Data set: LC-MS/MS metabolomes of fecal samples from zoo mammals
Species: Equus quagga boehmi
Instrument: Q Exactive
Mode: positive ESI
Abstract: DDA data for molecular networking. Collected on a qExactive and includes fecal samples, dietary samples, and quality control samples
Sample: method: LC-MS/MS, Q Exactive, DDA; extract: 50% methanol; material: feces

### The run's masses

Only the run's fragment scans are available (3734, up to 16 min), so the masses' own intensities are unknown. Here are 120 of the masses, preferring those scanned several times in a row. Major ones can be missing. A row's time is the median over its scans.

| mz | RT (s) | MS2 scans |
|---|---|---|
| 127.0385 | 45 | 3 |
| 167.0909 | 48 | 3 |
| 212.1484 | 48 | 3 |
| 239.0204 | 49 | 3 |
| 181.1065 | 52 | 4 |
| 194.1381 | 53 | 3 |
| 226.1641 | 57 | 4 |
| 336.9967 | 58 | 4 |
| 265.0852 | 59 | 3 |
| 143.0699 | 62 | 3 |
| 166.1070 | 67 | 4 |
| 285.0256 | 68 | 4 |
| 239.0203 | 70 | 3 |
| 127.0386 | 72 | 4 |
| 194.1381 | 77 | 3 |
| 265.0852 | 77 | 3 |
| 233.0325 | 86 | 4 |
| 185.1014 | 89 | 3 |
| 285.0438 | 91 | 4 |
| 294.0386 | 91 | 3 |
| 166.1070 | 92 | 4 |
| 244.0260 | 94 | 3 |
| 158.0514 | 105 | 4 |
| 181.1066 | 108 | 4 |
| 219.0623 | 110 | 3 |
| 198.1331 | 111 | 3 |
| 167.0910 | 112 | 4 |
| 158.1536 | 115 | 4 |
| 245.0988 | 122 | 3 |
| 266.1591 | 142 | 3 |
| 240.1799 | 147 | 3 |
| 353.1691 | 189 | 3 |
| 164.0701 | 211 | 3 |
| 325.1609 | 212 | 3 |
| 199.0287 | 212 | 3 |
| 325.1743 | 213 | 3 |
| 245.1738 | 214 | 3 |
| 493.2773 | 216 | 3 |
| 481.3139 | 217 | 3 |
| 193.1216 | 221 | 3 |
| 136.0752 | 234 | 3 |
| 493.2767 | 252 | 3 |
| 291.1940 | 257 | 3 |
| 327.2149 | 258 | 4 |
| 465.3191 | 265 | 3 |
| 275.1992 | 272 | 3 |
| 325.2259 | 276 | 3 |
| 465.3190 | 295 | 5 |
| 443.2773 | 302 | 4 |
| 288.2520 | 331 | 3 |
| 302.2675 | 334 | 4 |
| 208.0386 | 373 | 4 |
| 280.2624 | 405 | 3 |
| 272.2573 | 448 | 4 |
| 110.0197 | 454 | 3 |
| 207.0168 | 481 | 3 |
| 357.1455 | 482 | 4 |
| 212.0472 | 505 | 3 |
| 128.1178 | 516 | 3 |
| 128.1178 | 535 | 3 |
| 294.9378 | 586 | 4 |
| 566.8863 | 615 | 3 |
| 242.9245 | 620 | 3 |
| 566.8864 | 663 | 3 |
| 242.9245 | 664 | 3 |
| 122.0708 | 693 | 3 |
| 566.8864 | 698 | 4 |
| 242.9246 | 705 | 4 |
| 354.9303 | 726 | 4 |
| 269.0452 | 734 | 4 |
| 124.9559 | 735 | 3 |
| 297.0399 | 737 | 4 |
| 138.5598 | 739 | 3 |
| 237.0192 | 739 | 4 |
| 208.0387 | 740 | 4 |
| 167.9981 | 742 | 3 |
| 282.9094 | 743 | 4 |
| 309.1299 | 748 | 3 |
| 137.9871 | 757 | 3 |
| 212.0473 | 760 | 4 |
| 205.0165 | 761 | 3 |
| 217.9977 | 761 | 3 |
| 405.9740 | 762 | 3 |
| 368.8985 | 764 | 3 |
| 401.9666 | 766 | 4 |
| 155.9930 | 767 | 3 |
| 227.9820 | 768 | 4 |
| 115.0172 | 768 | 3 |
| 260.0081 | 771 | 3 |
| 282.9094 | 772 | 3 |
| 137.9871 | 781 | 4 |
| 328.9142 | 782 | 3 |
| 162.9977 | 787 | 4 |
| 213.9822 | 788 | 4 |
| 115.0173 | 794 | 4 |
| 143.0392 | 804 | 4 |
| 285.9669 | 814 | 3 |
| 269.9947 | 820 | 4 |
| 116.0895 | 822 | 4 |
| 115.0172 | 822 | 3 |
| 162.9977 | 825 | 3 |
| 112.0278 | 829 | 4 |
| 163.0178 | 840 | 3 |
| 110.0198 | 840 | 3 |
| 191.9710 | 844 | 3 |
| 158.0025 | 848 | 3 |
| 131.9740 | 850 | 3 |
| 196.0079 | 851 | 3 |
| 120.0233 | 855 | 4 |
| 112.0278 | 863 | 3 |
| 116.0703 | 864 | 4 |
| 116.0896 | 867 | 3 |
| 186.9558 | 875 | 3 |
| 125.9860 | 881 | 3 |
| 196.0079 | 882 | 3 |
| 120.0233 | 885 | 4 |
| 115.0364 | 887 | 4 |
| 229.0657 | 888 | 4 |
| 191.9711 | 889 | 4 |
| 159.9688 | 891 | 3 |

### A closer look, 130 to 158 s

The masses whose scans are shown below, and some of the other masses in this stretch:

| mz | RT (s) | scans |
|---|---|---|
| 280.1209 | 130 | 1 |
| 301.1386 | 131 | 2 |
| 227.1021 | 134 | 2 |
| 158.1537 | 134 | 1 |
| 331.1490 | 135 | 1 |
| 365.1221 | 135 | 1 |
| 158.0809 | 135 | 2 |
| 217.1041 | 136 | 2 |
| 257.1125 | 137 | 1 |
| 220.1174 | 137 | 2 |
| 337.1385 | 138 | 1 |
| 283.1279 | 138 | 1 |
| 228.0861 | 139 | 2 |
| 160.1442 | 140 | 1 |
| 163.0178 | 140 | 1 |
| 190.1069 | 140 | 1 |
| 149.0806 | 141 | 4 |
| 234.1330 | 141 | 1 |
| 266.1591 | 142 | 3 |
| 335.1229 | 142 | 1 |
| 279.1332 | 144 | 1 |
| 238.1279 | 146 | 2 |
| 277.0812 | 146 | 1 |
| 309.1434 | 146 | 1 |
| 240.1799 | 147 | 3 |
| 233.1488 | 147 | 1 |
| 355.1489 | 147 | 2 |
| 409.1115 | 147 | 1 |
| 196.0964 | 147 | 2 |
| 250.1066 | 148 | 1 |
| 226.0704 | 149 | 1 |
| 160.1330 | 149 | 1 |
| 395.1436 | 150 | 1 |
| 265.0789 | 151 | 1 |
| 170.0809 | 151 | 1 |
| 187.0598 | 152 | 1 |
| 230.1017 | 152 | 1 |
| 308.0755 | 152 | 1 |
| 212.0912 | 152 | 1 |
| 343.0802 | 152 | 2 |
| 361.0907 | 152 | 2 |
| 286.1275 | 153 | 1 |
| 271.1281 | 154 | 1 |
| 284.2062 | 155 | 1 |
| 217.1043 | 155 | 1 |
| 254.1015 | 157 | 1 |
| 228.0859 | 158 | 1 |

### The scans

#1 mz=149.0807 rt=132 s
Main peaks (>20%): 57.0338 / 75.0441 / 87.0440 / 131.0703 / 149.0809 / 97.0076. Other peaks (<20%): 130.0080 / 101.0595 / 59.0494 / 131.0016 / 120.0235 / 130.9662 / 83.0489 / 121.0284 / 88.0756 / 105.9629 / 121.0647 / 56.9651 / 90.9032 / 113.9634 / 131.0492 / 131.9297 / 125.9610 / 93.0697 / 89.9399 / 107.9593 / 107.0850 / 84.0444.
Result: The ion is C6H13O4+.
Annotated peaks: m/z 149.0809 C6H13O4+ (precursor); m/z 131.0703 C6H11O3+; m/z 101.0595 C5H9O2+; m/z 87.0440 C4H7O2+; m/z 83.0489 C5H7O+; m/z 75.0441 C3H7O2+; m/z 59.0494 C3H7O+; m/z 57.0338 C3H5O+

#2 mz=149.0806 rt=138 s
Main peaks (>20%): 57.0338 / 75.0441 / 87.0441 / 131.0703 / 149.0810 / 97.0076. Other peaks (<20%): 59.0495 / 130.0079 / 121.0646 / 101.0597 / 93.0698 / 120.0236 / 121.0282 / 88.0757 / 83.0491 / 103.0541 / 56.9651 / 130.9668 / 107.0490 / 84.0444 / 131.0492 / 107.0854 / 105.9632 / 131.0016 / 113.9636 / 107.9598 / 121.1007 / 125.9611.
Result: The ion is C6H13O4+.
Annotated peaks: m/z 149.0810 C6H13O4+ (precursor); m/z 131.0703 C6H11O3+; m/z 101.0597 C5H9O2+; m/z 87.0441 C4H7O2+; m/z 83.0491 C5H7O+; m/z 75.0441 C3H7O2+; m/z 59.0495 C3H7O+; m/z 57.0338 C3H5O+

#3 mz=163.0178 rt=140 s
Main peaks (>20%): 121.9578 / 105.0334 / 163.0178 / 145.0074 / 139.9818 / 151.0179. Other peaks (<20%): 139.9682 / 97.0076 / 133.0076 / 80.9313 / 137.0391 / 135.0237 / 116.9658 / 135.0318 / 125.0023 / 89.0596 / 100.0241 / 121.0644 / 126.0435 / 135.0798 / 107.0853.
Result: Neutral losses: H2O to 145.0074, CH2O to 133.0076.

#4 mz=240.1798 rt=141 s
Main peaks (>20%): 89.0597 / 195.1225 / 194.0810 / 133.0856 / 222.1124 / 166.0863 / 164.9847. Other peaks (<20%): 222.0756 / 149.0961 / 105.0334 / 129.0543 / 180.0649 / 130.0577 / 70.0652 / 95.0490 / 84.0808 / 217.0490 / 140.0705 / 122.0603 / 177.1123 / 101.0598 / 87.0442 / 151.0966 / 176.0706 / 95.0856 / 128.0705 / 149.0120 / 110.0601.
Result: The ion is C10H26NO5+. A better scan would help confirm this.

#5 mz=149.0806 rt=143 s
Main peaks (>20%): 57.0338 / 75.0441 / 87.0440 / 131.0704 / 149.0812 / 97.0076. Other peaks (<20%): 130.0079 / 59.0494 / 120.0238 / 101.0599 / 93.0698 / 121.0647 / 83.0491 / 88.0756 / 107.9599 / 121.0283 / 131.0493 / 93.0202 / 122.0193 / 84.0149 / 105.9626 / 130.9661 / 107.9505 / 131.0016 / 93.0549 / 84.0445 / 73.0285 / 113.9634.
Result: The ion is C6H13O4+.
Annotated peaks: m/z 149.0812 C6H13O4+ (precursor); m/z 131.0704 C6H11O3+; m/z 101.0599 C5H9O2+; m/z 87.0440 C4H7O2+; m/z 83.0491 C5H7O+; m/z 75.0441 C3H7O2+; m/z 59.0494 C3H7O+; m/z 57.0338 C3H5O+

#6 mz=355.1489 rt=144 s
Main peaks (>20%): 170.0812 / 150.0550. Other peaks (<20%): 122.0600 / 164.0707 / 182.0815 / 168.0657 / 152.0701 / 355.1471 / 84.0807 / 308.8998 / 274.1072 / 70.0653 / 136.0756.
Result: C16H23N2O7+; most likely C16H22N2O7 as [M+H]+. No structure assigned.
Annotated peaks: m/z 355.1471 C16H23N2O7+ (precursor); m/z 274.1072 C15H16NO4+; m/z 182.0815 C9H12NO3+; m/z 170.0812 C8H12NO3+; m/z 168.0657 C8H10NO3+; m/z 164.0707 C9H10NO2+; m/z 152.0701 C8H10NO2+; m/z 150.0550 C8H8NO2+; m/z 122.0600 C7H8NO+; m/z 84.0807 C5H10N+

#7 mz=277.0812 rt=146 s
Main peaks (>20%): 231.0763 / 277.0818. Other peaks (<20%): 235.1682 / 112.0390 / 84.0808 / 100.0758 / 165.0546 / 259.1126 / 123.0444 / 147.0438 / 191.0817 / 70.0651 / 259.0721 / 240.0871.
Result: Ion formula probably C13H13N2O5+.
Annotated peaks: m/z 277.0818 C13H13N2O5+ (precursor); m/z 231.0763 C12H11N2O3+; m/z 112.0390 C5H6NO2+

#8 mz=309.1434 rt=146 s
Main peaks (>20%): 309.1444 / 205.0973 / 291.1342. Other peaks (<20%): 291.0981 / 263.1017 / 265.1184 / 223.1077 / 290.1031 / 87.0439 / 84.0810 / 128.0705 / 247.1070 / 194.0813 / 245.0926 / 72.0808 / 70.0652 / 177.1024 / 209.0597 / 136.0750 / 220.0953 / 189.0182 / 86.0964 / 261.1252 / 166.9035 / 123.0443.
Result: Ion formula probably C15H21N2O5+.
Annotated peaks: m/z 309.1444 C15H21N2O5+ (precursor); m/z 291.1342 C15H19N2O4+; m/z 265.1184 C13H17N2O4+; m/z 263.1017 C13H15N2O4+; m/z 247.1070 C13H15N2O3+; m/z 245.0926 C13H13N2O3+; m/z 223.1077 C11H15N2O3+; m/z 209.0597 C14H9O2+; m/z 205.0973 C11H13N2O2+; m/z 194.0813 C10H12NO3+; m/z 177.1024 C10H13N2O+; m/z 136.0750 C8H10NO+; m/z 128.0705 C6H10NO2+; m/z 87.0439 C4H7O2+; m/z 84.0810 C5H10N+; m/z 72.0808 C4H10N+; m/z 70.0652 C4H8N+

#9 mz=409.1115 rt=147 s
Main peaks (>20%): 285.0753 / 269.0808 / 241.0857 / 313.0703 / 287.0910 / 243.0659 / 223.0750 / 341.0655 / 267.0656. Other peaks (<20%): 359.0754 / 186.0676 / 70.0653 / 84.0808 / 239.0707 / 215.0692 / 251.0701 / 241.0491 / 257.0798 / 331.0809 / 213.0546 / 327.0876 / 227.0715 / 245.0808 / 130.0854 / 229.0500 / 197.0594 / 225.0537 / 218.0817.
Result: Low-mass fragments fit 84.0808 C5H10N+, 70.0653 C4H8N+.

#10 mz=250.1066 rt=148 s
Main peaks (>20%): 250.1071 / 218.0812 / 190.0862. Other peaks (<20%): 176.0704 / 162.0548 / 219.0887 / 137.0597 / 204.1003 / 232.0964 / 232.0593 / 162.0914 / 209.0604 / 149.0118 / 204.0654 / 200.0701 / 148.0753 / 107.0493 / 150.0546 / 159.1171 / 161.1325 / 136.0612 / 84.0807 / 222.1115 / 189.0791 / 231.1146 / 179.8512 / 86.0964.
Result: The ion is C13H16NO4+.
Annotated peaks: m/z 250.1071 C13H16NO4+ (precursor); m/z 232.0964 C13H14NO3+; m/z 219.0887 C12H13NO3+•; m/z 218.0812 C12H12NO3+; m/z 190.0862 C11H12NO2+; m/z 176.0704 C10H10NO2+; m/z 162.0914 C10H12NO+; m/z 162.0548 C9H8NO2+; m/z 137.0597 C8H9O2+

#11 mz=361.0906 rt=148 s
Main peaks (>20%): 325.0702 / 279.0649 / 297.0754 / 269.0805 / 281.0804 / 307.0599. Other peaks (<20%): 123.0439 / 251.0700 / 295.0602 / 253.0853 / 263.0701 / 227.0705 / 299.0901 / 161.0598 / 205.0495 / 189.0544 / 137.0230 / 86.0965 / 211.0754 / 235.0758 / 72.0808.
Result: The ion is C18H17O8+.
Annotated peaks: m/z 325.0702 C18H13O6+; m/z 307.0599 C18H11O5+; m/z 297.0754 C17H13O5+; m/z 295.0602 C17H11O5+; m/z 281.0804 C17H13O4+; m/z 279.0649 C17H11O4+; m/z 269.0805 C16H13O4+; m/z 263.0701 C17H11O3+; m/z 253.0853 C16H13O3+; m/z 251.0700 C16H11O3+; m/z 227.0705 C14H11O3+; m/z 205.0495 C11H9O4+; m/z 161.0598 C10H9O2+; m/z 123.0439 C7H7O2+

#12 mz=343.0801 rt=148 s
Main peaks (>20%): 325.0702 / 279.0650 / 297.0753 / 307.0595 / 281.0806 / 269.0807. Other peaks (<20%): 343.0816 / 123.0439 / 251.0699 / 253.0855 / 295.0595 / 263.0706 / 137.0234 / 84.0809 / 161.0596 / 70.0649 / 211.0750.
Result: The ion is C18H15O7+.
Annotated peaks: m/z 343.0816 C18H15O7+ (precursor); m/z 325.0702 C18H13O6+; m/z 307.0595 C18H11O5+; m/z 297.0753 C17H13O5+; m/z 295.0595 C17H11O5+; m/z 281.0806 C17H13O4+; m/z 279.0650 C17H11O4+; m/z 269.0807 C16H13O4+; m/z 263.0706 C17H11O3+; m/z 253.0855 C16H13O3+; m/z 251.0699 C16H11O3+; m/z 137.0234 C7H5O3+; m/z 123.0439 C7H7O2+

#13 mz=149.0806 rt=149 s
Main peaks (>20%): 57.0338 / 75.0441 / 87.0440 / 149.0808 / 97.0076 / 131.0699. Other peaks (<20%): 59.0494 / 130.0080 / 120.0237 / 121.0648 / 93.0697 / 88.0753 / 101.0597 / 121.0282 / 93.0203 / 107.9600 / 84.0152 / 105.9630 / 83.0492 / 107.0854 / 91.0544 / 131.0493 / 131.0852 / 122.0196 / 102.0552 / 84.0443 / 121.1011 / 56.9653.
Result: The ion is C6H13O4+.
Annotated peaks: m/z 149.0808 C6H13O4+ (precursor); m/z 131.0699 C6H11O3+; m/z 101.0597 C5H9O2+; m/z 87.0440 C4H7O2+; m/z 83.0492 C5H7O+; m/z 75.0441 C3H7O2+; m/z 59.0494 C3H7O+; m/z 57.0338 C3H5O+

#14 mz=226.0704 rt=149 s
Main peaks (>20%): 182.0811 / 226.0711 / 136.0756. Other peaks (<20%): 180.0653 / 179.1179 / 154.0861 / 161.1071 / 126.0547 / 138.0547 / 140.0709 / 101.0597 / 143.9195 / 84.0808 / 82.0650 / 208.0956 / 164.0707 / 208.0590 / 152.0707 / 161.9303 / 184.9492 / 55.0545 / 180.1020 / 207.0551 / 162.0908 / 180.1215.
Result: Ion formula probably C10H12NO5+.
Annotated peaks: m/z 226.0711 C10H12NO5+ (precursor); m/z 182.0811 C9H12NO3+; m/z 180.0653 C9H10NO3+; m/z 164.0707 C9H10NO2+; m/z 154.0861 C8H12NO2+; m/z 152.0707 C8H10NO2+; m/z 140.0709 C7H10NO2+; m/z 138.0547 C7H8NO2+; m/z 136.0756 C8H10NO+; m/z 126.0547 C6H8NO2+; m/z 101.0597 C5H9O2+; m/z 82.0650 C5H8N+

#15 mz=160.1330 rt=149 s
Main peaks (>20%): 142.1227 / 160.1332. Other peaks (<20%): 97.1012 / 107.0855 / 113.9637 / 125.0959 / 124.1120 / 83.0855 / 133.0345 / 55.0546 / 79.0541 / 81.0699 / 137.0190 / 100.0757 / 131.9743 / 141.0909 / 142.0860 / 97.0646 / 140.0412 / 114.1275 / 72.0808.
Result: 8-aminooctanoic acid, C8H17NO2, [M+H]+, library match (level 2). SMILES NCCCCCCCC(=O)O No standard was run, so an isomer is possible.
Annotated peaks: m/z 160.1332 C8H18NO2+ (precursor); m/z 142.1227 C8H16NO+; m/z 125.0959 C8H13O+; m/z 124.1120 C8H14N+; m/z 107.0855 C8H11+; m/z 97.1012 C7H13+; m/z 83.0855 C6H11+; m/z 81.0699 C6H9+; m/z 79.0541 C6H7+; m/z 55.0546 C4H7+

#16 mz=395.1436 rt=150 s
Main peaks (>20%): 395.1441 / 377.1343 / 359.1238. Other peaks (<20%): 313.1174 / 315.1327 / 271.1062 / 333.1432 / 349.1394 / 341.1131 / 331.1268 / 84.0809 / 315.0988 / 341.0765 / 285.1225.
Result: C18H23N2O8+; most likely C18H22N2O8 as [M+H]+. No structure assigned.
Annotated peaks: m/z 395.1441 C18H23N2O8+ (precursor); m/z 377.1343 C18H21N2O7+; m/z 359.1238 C18H19N2O6+; m/z 349.1394 C17H21N2O6+; m/z 341.1131 C18H17N2O5+; m/z 333.1432 C17H21N2O5+; m/z 315.1327 C17H19N2O4+; m/z 313.1174 C17H17N2O4+

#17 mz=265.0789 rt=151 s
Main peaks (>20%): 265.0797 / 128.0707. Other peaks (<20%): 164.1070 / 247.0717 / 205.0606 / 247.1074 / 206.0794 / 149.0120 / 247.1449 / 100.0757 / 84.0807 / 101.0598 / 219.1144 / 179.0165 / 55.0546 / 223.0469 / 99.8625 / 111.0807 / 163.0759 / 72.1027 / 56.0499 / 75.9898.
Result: The ion is C10H14N2NaO5+. Another ion of the same compound would help confirm this.
Annotated peaks: m/z 265.0797 C10H14N2NaO5+ (precursor); m/z 206.0794 C9H13NNaO3+; m/z 205.0606 C10H9N2O3+; m/z 128.0707 C6H10NO2+; m/z 111.0807 C7H11O+; m/z 101.0598 C5H9O2+; m/z 100.0757 C5H10NO+; m/z 84.0807 C5H10N+; m/z 56.0499 C3H6N+; m/z 55.0546 C4H7+

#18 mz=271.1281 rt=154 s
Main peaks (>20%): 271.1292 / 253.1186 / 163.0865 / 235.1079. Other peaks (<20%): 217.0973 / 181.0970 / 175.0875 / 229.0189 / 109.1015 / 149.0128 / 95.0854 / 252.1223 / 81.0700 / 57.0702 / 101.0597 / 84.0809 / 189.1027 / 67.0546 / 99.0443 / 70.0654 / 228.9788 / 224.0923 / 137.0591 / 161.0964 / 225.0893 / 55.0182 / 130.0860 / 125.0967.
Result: C12H19N2O5+; most likely C12H18N2O5 as [M+H]+. No structure assigned.
Annotated peaks: m/z 271.1292 C12H19N2O5+ (precursor); m/z 253.1186 C12H17N2O4+; m/z 235.1079 C12H15N2O3+; m/z 224.0923 C11H14NO4+; m/z 217.0973 C12H13N2O2+; m/z 189.1027 C11H13N2O+; m/z 181.0970 C9H13N2O2+; m/z 175.0875 C10H11N2O+; m/z 163.0865 C9H11N2O+; m/z 161.0964 C11H13O+; m/z 137.0591 C8H9O2+; m/z 130.0860 C6H12NO2+; m/z 125.0967 C8H13O+; m/z 109.1015 C8H13+; m/z 101.0597 C5H9O2+; m/z 99.0443 C5H7O2+; m/z 95.0854 C7H11+; m/z 84.0809 C5H10N+; m/z 81.0700 C6H9+; m/z 70.0654 C4H8N+; m/z 67.0546 C5H7+; m/z 57.0702 C4H9+; m/z 55.0182 C3H3O+
Possible structures for C12H18N2O5 [M+H]+ (probability): 0.10 OCC(O)C=Cc1cnc(CC(O)C(O)CO)cn1; 0.90 none of these

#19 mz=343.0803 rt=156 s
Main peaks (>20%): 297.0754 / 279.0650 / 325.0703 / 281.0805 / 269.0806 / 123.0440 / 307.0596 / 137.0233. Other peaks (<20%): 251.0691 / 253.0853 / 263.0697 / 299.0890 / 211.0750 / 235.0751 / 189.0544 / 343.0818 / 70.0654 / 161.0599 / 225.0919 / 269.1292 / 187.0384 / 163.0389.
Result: The ion is C18H15O7+.
Annotated peaks: m/z 343.0818 C18H15O7+ (precursor); m/z 325.0703 C18H13O6+; m/z 307.0596 C18H11O5+; m/z 297.0754 C17H13O5+; m/z 281.0805 C17H13O4+; m/z 279.0650 C17H11O4+; m/z 269.0806 C16H13O4+; m/z 263.0697 C17H11O3+; m/z 253.0853 C16H13O3+; m/z 235.0751 C16H11O2+; m/z 211.0750 C14H11O2+; m/z 189.0544 C11H9O3+; m/z 137.0233 C7H5O3+; m/z 123.0440 C7H7O2+

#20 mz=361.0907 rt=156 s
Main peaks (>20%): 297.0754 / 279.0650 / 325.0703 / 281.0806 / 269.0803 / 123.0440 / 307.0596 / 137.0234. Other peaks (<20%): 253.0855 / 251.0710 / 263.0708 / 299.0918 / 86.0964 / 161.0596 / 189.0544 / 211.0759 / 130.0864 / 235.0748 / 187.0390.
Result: The ion is C18H17O8+.
Annotated peaks: m/z 325.0703 C18H13O6+; m/z 307.0596 C18H11O5+; m/z 299.0918 C17H15O5+; m/z 297.0754 C17H13O5+; m/z 281.0806 C17H13O4+; m/z 279.0650 C17H11O4+; m/z 269.0803 C16H13O4+; m/z 263.0708 C17H11O3+; m/z 253.0855 C16H13O3+; m/z 251.0710 C16H11O3+; m/z 211.0759 C14H11O2+; m/z 189.0544 C11H9O3+; m/z 161.0596 C10H9O2+; m/z 137.0234 C7H5O3+; m/z 123.0440 C7H7O2+

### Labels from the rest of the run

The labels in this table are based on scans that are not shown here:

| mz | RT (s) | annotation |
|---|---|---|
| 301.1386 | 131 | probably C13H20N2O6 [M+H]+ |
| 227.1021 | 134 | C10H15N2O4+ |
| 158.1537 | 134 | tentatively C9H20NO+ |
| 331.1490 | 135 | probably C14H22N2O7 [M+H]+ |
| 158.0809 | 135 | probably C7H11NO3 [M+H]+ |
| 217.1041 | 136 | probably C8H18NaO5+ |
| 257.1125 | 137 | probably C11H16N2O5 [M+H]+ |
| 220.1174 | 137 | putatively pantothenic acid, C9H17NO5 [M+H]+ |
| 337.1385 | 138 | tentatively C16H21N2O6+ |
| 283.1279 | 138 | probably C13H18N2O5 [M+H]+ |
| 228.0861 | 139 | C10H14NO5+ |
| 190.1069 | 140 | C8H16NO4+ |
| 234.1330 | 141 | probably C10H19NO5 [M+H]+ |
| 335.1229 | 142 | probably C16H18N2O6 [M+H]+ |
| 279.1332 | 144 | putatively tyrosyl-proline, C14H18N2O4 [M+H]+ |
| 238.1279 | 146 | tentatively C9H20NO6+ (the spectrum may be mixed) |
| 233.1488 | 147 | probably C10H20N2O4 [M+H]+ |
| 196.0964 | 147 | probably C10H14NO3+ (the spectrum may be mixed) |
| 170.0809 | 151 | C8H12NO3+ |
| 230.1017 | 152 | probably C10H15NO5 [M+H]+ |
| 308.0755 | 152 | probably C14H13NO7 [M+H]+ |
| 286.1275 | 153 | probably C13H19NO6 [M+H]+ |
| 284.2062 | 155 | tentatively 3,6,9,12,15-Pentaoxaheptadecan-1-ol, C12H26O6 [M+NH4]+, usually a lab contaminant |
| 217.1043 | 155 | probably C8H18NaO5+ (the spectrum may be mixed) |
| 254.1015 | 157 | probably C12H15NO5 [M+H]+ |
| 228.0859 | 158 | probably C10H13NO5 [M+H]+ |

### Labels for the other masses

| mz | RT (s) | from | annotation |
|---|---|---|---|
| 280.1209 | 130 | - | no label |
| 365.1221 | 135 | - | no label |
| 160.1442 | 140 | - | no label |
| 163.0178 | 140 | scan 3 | no label |
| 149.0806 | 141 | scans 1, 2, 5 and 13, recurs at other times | C6H13O4+ (perhaps background, or a peak's tail) |
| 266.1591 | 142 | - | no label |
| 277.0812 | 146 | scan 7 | tentatively C13H13N2O5+ |
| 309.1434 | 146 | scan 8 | tentatively C15H21N2O5+ |
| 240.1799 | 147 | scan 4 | probably C10H26NO5+ |
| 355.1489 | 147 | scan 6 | probably C16H22N2O7 [M+H]+ |
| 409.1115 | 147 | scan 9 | no label |
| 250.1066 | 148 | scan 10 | C13H16NO4+ |
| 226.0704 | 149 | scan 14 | tentatively C10H12NO5+ |
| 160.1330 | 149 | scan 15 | putatively 8-aminooctanoic acid, C8H17NO2 [M+H]+ |
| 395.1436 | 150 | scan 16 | probably C18H22N2O8 [M+H]+ |
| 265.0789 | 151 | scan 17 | probably C10H14N2NaO5+ |
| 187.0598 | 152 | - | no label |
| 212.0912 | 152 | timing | probably [M+H-H2O]+ of the molecule that gives 230.1017 (C10H15NO5) |
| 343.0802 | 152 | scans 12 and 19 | C18H15O7+ |
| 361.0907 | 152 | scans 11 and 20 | C18H17O8+ |
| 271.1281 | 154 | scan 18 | probably C12H18N2O5 [M+H]+ |

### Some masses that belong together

- At 152 s, 2 masses probably come from one molecule, C10H15NO5: 230.1017 [M+H]+ and 212.0912 [M+H-H2O]+.